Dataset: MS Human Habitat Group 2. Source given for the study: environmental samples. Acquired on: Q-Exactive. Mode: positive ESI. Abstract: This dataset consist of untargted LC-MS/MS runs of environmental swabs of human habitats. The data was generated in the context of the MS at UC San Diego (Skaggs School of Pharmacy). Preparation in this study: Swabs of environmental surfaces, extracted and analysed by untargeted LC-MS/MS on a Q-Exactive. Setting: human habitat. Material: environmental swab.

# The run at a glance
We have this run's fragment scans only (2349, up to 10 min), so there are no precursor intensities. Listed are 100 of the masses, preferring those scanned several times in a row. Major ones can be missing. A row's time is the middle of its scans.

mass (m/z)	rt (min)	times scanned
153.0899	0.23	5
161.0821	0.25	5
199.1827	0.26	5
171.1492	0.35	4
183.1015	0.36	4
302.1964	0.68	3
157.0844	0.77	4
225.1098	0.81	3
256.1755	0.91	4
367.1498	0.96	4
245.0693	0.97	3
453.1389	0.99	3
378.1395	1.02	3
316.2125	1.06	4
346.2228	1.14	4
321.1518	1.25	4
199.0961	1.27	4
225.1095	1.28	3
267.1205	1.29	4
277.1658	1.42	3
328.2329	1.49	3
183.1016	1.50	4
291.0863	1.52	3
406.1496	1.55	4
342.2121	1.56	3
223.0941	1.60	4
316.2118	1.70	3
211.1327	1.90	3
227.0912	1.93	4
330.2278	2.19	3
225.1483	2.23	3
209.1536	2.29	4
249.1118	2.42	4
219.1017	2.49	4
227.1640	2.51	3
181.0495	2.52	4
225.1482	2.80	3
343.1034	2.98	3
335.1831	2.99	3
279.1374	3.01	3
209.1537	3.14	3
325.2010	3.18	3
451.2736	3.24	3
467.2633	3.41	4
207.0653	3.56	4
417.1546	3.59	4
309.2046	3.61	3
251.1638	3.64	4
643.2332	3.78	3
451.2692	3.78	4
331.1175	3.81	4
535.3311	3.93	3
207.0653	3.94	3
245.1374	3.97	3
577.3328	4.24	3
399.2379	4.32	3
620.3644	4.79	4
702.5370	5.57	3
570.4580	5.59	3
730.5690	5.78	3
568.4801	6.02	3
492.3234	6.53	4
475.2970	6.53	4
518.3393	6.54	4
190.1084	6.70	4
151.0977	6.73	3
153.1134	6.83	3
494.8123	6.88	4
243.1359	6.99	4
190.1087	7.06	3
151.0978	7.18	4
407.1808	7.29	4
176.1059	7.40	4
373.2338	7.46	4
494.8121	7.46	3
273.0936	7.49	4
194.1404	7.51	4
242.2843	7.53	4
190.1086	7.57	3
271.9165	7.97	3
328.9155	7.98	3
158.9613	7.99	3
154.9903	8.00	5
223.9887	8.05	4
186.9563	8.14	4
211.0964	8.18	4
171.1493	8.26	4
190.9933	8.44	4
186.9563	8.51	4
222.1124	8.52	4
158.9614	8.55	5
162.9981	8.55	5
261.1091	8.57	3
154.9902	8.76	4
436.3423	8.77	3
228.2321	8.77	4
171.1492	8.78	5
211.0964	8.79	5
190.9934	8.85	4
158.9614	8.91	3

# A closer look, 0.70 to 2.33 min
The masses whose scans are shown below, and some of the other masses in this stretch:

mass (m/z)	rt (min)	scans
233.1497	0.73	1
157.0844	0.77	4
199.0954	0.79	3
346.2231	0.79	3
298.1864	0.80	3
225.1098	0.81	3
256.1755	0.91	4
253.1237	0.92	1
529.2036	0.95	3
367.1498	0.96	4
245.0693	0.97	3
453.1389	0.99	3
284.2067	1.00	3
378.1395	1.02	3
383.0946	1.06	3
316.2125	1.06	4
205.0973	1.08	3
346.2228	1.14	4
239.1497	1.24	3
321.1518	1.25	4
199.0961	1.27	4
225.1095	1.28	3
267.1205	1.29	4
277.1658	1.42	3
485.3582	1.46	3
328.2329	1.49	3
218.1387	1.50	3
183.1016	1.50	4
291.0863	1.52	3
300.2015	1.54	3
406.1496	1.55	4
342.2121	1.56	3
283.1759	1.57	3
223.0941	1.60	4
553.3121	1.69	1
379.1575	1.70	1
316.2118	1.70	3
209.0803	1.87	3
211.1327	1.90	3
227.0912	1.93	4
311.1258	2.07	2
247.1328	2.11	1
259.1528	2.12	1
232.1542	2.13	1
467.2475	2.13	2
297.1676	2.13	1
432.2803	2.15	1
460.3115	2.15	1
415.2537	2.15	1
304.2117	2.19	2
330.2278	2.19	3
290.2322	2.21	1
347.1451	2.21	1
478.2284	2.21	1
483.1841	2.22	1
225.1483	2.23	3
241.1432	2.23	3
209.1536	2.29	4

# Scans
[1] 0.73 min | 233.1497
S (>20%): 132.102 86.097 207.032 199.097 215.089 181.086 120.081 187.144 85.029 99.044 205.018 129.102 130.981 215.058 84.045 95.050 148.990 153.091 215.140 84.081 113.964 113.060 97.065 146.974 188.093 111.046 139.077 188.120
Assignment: Mass differences fit H2O to 215.140, C2H7N to 188.093, CH2O2 to 187.144. Fragments with one fitting formula: 132.102 C6H14NO2+, 129.102 C6H13N2O+, 113.060 C6H9O2+, 99.044 C5H7O2+, 97.065 C6H9O+, 86.097 C5H12N+, 85.029 C4H5O2+, 84.081 C5H10N+, 84.045 C4H6NO+. Often a marker: 86.097 (leucine or isoleucine immonium), 84.081 (lysine or pipecolate immonium), 84.045 (glutamate or glutamine fragment); isomers are possible.

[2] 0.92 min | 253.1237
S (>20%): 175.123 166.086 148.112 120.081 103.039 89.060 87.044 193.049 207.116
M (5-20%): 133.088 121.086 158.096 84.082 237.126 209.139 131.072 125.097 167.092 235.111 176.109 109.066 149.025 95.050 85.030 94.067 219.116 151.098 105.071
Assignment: Fragments with one fitting formula: 151.098 C7H11N4+, 103.039 C4H7O3+, 89.060 C4H9O2+, 87.044 C4H7O2+. Often a marker: 89.060 (polyethylene glycol unit); isomers are possible.

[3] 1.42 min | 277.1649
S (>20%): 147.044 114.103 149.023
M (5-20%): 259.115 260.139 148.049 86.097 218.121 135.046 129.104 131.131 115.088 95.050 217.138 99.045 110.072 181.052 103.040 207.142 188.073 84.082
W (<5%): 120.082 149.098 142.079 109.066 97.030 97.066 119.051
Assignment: Mass differences fit NH3 to 260.139. Ranked ion formulas (unconfirmed): C14H21N4O2+, score 0.65. If right, neutral C14H20N4O2, [M+H]+. Under C14H21N4O2+: peaks explained: 260.139 C14H18N3O2+, 147.044 C9H7O2+, 114.103 C5H12N3+, 86.097 C5H12N+. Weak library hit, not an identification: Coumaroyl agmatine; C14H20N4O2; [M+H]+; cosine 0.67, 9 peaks.

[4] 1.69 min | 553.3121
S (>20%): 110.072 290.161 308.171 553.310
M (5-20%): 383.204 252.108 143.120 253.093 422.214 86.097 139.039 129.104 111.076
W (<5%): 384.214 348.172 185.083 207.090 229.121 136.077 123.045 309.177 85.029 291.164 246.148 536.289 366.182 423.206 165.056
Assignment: Fragments with one fitting formula: 139.039 C7H7O3+, 110.072 C5H8N3+, 86.097 C5H12N+. Often a marker: 110.072 (histidine immonium); isomers are possible.

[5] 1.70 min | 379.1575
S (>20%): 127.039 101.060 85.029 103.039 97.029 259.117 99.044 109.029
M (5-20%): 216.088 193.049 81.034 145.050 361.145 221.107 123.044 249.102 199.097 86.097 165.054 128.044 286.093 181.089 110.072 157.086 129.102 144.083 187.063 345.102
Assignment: Fragments with one fitting formula: 157.086 C8H13O3+, 129.102 C6H13N2O+, 127.039 C6H7O3+, 123.044 C7H7O2+, 109.029 C6H5O2+, 103.039 C4H7O3+, 101.060 C5H9O2+, 99.044 C5H7O2+, 97.029 C5H5O2+, 86.097 C5H12N+, 85.029 C4H5O2+, 81.034 C5H5O+.

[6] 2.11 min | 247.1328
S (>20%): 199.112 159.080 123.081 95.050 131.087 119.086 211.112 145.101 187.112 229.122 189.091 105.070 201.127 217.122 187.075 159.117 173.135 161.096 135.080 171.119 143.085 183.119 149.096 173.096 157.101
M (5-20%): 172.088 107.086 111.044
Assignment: Mass differences fit H2O to 229.122, 2 H2O to 211.112, CH2O2 to 201.127, C2H4O2 to 187.112. Fragments with one fitting formula: 159.117 C12H15+, 157.101 C12H13+, 149.096 C10H13O+, 145.101 C11H13+, 143.085 C11H11+, 135.080 C9H11O+, 119.086 C9H11+, 111.044 C6H7O2+, 107.086 C8H11+, 105.070 C8H9+, 95.050 C6H7O+.

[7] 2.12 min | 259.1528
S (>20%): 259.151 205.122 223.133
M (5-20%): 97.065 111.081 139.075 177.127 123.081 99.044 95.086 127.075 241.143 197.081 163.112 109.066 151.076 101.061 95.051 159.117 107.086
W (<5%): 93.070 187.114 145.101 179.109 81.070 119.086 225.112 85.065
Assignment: Mass differences fit H2O to 241.143, 2 H2O to 223.133, 3 H2O to 205.122. Fragments with one fitting formula: 159.117 C12H15+, 145.101 C11H13+, 127.075 C7H11O2+, 119.086 C9H11+, 111.081 C7H11O+, 107.086 C8H11+, 99.044 C5H7O2+, 97.065 C6H9O+, 95.086 C7H11+, 93.070 C7H9+, 85.065 C5H9O+, 81.070 C6H9+.

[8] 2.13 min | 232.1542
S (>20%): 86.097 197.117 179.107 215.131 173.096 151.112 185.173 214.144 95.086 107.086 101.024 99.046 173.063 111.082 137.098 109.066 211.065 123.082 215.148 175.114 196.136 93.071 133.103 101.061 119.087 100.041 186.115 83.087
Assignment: Composition C11H22NO4+; not identified further.

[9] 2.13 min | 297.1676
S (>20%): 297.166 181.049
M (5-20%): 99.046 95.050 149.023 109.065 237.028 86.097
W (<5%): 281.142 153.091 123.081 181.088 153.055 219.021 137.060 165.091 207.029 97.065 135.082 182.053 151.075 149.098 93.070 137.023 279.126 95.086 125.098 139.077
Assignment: Fragments with one fitting formula: 153.055 C8H9O3+, 97.065 C6H9O+, 95.086 C7H11+, 95.050 C6H7O+, 93.070 C7H9+, 86.097 C5H12N+. Often a marker: 86.097 (leucine or isoleucine immonium); isomers are possible.

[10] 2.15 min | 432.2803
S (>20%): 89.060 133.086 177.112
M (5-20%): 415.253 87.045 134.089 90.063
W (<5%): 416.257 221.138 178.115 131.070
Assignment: Likely Nonaethylene glycol, OCCOCCOCCOCCOCCOCCOCCOCCOCCO (C18H38O10, [M+NH4]+). (p = 0.88). Likely class: Organooxygen compounds.
Candidates for C18H38O10 [M+NH4]+, with the chance of each: Nonaethylene glycol, OCCOCCOCCOCCOCCOCCOCCOCCOCCO (88%) | none of these (12%)
Assigned peaks: 415.253 = C18H39O10+ loss of NH3 | 177.112 = C8H17O4+ | 133.086 = C6H13O3+ | 89.060 = C4H9O2+ | 87.045 = C4H7O2+

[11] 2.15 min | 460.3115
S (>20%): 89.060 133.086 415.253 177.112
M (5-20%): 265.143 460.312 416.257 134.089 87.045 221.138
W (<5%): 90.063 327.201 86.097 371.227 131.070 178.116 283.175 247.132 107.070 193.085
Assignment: Tentatively PEG-10EO, CCOCCOCCOCCOCCOCCOCCOCCOCCOCCO (C20H42O10, [M+NH4]+). (p = 0.54). Likely class: Organooxygen compounds.
Candidates for C20H42O10 [M+NH4]+, with the chance of each: PEG-10EO, CCOCCOCCOCCOCCOCCOCCOCCOCCOCCO (54%) | none of these (46%)
Assigned peaks: 460.312 = C20H46NO10+ precursor | 415.253 = C18H39O10+ loss of C2H7N | 327.201 = C14H31O8+ | 221.138 = C10H21O5+ | 177.112 = C8H17O4+ | 133.086 = C6H13O3+ | 89.060 = C4H9O2+ | 87.045 = C4H7O2+

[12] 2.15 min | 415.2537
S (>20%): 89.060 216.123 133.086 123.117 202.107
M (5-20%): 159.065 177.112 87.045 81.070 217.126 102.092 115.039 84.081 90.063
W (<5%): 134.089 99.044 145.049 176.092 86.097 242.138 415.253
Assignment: Elutes with scan 10, and the two masses fit one molecule, C18H38O10, as [M+NH4]+ there and [M+H]+ here. Likely Nonaethylene glycol, OCCOCCOCCOCCOCCOCCOCCOCCOCCO (C18H38O10, [M+H]+). (p = 0.86). Likely class: Organooxygen compounds.
Candidates for C18H38O10 [M+H]+, with the chance of each: Nonaethylene glycol, OCCOCCOCCOCCOCCOCCOCCOCCOCCO (86%) | none of these (14%)
Assigned peaks: 415.253 = C18H39O10+ precursor | 177.112 = C8H17O4+ | 159.065 = C7H11O4+ | 145.049 = C6H9O4+ | 133.086 = C6H13O3+ | 123.117 = C9H15+ | 115.039 = C5H7O3+ | 99.044 = C5H7O2+ | 89.060 = C4H9O2+ | 87.045 = C4H7O2+ | 81.070 = C6H9+

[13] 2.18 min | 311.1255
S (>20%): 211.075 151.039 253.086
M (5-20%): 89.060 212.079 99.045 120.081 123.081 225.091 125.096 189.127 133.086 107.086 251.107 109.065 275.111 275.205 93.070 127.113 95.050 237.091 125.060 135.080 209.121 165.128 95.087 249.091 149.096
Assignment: Fragments with one fitting formula: 165.128 C11H17O+, 149.096 C10H13O+, 135.080 C9H11O+, 133.086 C6H13O3+, 125.060 C7H9O2+, 120.081 C8H10N+, 109.065 C7H9O+, 107.086 C8H11+, 99.045 C5H7O2+, 95.050 C6H7O+, 93.070 C7H9+, 89.060 C4H9O2+. Often a marker: 89.060 (polyethylene glycol unit); isomers are possible. Ranked ion formulas (unconfirmed): C17H20NaO4+, score 0.08.

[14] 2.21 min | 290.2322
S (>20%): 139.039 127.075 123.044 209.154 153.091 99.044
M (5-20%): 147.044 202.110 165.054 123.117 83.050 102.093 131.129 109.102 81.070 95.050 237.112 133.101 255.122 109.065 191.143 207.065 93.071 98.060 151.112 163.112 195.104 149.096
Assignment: Tentative composition C15H32NO4+. This spectrum alone may not be enough to confirm it. (p = 0.55).
Candidates for C15H28O4 [M+NH4]+, with the chance of each: 10-O-butyl 1-O-methyl decanedioate, CCCCOC(=O)CCCCCCCCC(=O)OC (26%) | none of these (74%)
Assigned peaks: 209.154 = C13H21O2+ | 191.143 = C13H19O+ | 153.091 = C9H13O2+ | 151.112 = C10H15O+ | 149.096 = C10H13O+ | 133.101 = C10H13+ | 127.075 = C7H11O2+ | 123.117 = C9H15+ | 123.044 = C7H7O2+ | 109.102 = C8H13+ | 109.065 = C7H9O+ | 99.044 = C5H7O2+ | 95.050 = C6H7O+ | 93.071 = C7H9+ | 83.050 = C5H7O+ | 81.070 = C6H9+

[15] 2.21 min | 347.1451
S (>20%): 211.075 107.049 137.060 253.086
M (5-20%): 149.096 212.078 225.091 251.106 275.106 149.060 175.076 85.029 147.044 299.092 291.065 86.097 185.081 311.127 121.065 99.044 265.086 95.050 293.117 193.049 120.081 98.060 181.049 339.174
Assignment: Probably not a sample metabolite as such: calcium adduct ion, CaC14H29NO4S+. (p = 0.51)

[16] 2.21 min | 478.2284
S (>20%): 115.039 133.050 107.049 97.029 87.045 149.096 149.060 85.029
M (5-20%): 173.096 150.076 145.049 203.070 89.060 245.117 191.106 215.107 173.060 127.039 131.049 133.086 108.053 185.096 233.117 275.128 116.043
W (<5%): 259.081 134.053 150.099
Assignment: [M+NH4]+ of C21H32O11; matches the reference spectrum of c1cc(CCC(C)OC2OC(COC3OCC(O)(CO)C3O)C(O)C(O)C2O)ccc1O. Regioisomers cannot be ruled out by MS2. Class: Fatty Acyls.
Assigned peaks: 245.117 = C15H17O3+ | 233.117 = C14H17O3+ | 215.107 = C14H15O2+ | 203.070 = C12H11O3+ | 191.106 = C12H15O2+ | 185.096 = C13H13O+ | 173.096 = C12H13O+ | 173.060 = C11H9O2+ | 150.076 = C5H12NO4+ | 149.096 = C10H13O+ | 149.060 = C9H9O2+ | 145.049 = C6H9O4+ | 133.050 = C5H9O4+ | 131.049 = C9H7O+ | 127.039 = C6H7O3+ | 115.039 = C5H7O3+ | 107.049 = C7H7O+ | 97.029 = C5H5O2+ | 87.045 = C4H7O2+ | 85.029 = C4H5O2+

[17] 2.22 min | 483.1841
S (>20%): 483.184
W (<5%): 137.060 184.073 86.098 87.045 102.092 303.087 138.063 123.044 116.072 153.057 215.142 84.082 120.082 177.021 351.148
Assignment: Comes out with scan 16, and together they fit one molecule, C21H32O11, as [M+NH4]+ there and [M+Na]+ here. Going by this scan only: Fragments with one fitting formula: 123.044 C7H7O2+, 102.092 C5H12NO+, 87.045 C4H7O2+.

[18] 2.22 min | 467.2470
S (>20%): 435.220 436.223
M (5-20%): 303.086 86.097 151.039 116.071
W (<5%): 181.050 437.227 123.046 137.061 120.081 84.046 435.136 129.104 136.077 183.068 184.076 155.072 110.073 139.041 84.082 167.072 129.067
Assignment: Mass differences fit CH4O to 435.220. Fragments with one fitting formula: 116.071 C5H10NO2+, 86.097 C5H12N+.

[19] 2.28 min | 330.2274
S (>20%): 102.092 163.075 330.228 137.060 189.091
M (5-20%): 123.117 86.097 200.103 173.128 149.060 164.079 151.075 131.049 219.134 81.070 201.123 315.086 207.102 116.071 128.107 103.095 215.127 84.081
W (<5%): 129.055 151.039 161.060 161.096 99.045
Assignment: Likely formula C17H31NO5 ([M+H]+, ion C17H32NO5+). A better scan would help confirm this. (p = 0.78).
Candidates for C17H31NO5 [M+H]+, with the chance of each: CCOC(=O)CCC(=O)OC1CC(C)(C)N(CCO)C(C)(C)C1 (in silico) (16%) | CCOC(=O)CCC(=O)OC(C)N1C(C)(C)CC(O)CC1(C)C (3%) | none of these (81%)
Assigned peaks: 330.228 = C17H32NO5+ precursor | 215.127 = C11H19O4+ | 163.075 = C10H11O2+ | 161.096 = C11H13O+ | 161.060 = C10H9O2+ | 151.075 = C9H11O2+ | 151.039 = C8H7O3+ | 149.060 = C9H9O2+ | 137.060 = C8H9O2+ | 131.049 = C9H7O+ | 129.055 = C6H9O3+ | 128.107 = C7H14NO+ | 123.117 = C9H15+ | 116.071 = C5H10NO2+ | 102.092 = C5H12NO+ | 99.045 = C5H7O2+ | 86.097 = C5H12N+ | 84.081 = C5H10N+ | 81.070 = C6H9+

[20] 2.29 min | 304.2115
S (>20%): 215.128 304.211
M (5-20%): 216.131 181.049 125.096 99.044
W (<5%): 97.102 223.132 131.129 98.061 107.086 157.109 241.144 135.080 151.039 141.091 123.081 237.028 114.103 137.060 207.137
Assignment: Likely formula C15H26O5 ([M+NH4]+, ion C15H30NO5+). (p = 0.76).
Assigned peaks: 304.211 = C15H30NO5+ precursor | 223.132 = C13H19O3+ | 215.128 = C11H19O4+ loss of C4H11NO | 99.044 = C5H7O2+ | 97.102 = C7H13+

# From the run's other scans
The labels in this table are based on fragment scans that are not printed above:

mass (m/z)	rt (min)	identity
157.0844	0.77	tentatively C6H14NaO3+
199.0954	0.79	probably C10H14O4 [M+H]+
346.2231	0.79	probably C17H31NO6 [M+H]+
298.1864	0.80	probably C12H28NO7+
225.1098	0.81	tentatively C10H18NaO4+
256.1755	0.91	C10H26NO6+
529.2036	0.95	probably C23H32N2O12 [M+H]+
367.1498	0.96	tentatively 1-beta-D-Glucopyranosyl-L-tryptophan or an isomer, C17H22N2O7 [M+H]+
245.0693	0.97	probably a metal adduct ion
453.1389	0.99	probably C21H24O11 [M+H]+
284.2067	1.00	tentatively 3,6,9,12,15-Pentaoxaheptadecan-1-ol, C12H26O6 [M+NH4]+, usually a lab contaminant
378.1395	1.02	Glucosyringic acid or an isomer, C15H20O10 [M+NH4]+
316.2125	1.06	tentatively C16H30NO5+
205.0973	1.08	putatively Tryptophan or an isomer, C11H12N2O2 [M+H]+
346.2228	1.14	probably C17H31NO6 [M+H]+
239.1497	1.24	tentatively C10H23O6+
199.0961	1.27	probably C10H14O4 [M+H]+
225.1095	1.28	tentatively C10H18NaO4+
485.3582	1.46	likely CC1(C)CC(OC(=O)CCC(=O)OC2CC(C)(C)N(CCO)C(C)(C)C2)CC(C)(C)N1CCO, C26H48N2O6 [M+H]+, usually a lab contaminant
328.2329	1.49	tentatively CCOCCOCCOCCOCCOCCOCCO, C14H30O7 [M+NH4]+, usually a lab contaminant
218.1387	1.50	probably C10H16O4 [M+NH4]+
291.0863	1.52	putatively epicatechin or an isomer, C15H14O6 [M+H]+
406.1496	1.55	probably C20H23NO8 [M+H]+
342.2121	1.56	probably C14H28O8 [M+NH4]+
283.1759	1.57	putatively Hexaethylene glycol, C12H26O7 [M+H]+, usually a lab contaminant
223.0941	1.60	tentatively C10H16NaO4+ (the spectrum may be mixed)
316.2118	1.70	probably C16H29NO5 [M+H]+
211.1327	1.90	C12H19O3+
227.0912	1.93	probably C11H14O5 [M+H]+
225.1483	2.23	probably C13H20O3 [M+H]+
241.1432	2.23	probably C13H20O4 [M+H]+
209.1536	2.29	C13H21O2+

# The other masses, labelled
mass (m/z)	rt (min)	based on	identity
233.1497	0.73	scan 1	unlabelled
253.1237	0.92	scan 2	unlabelled
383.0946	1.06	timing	probably [M+Na]+ of the molecule that gives 378.1395 (Glucosyringic acid or an isomer)
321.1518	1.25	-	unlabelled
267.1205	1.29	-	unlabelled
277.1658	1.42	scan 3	unlabelled
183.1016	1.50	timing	probably [M+H-H2O]+ of the molecule that gives 218.1387 (C10H16O4)
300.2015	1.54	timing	probably [M+NH4]+ of the molecule that gives 283.1759 (putatively Hexaethylene glycol), usually a lab contaminant
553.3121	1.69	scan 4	unlabelled
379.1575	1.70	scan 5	unlabelled
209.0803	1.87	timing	probably [M+H-H2O]+ of the molecule that gives 227.0912 (C11H14O5)
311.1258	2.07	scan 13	unlabelled
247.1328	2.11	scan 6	unlabelled
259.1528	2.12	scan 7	unlabelled
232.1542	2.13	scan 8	probably C11H22NO4+
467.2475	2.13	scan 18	unlabelled
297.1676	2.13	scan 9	unlabelled
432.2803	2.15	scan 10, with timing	probably [M+NH4]+ of the molecule that gives 415.2537 (likely Nonaethylene glycol), usually a lab contaminant
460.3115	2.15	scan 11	tentatively PEG-10EO, C20H42O10 [M+NH4]+, usually a lab contaminant
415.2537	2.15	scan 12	likely Nonaethylene glycol, C18H38O10 [M+H]+, usually a lab contaminant
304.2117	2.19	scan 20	probably C15H26O5 [M+NH4]+
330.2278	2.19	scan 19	probably C17H31NO5 [M+H]+
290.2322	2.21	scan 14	tentatively C15H32NO4+
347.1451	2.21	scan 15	probably a calcium adduct ion
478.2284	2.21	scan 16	putatively CC(CCc1ccc(O)cc1)OC1OC(COC2OCC(O)(CO)C2O)C(O)C(O)C1O or an isomer, C21H32O11 [M+NH4]+
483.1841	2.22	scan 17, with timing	probably [M+Na]+ of the molecule that gives 478.2284 (C21H32O11)

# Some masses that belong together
- At 1.02 min, 2 masses probably come from one molecule, Glucosyringic acid or an isomer (C15H20O10): 378.1395 [M+NH4]+ and 383.0946 [M+Na]+.
- At 1.50 min, 2 masses probably come from one molecule, C10H16O4: 218.1387 [M+NH4]+ and 183.1016 [M+H-H2O]+.
- At 1.57 min, 2 masses probably come from one molecule, putatively Hexaethylene glycol (C12H26O7), usually a lab contaminant: 283.1759 [M+H]+ and 300.2015 [M+NH4]+.
- At 1.93 min, 2 masses probably come from one molecule, C11H14O5: 227.0912 [M+H]+ and 209.0803 [M+H-H2O]+.
- At 2.15 min, 2 masses probably come from one molecule, likely Nonaethylene glycol (C18H38O10), usually a lab contaminant: 415.2537 [M+H]+ and 432.2803 [M+NH4]+.
- At 2.21 min, 2 masses probably come from one molecule, putatively CC(CCc1ccc(O)cc1)OC1OC(COC2OCC(O)(CO)C2O)C(O)C(O)C1O or an isomer (C21H32O11): 478.2284 [M+NH4]+ and 483.1841 [M+Na]+.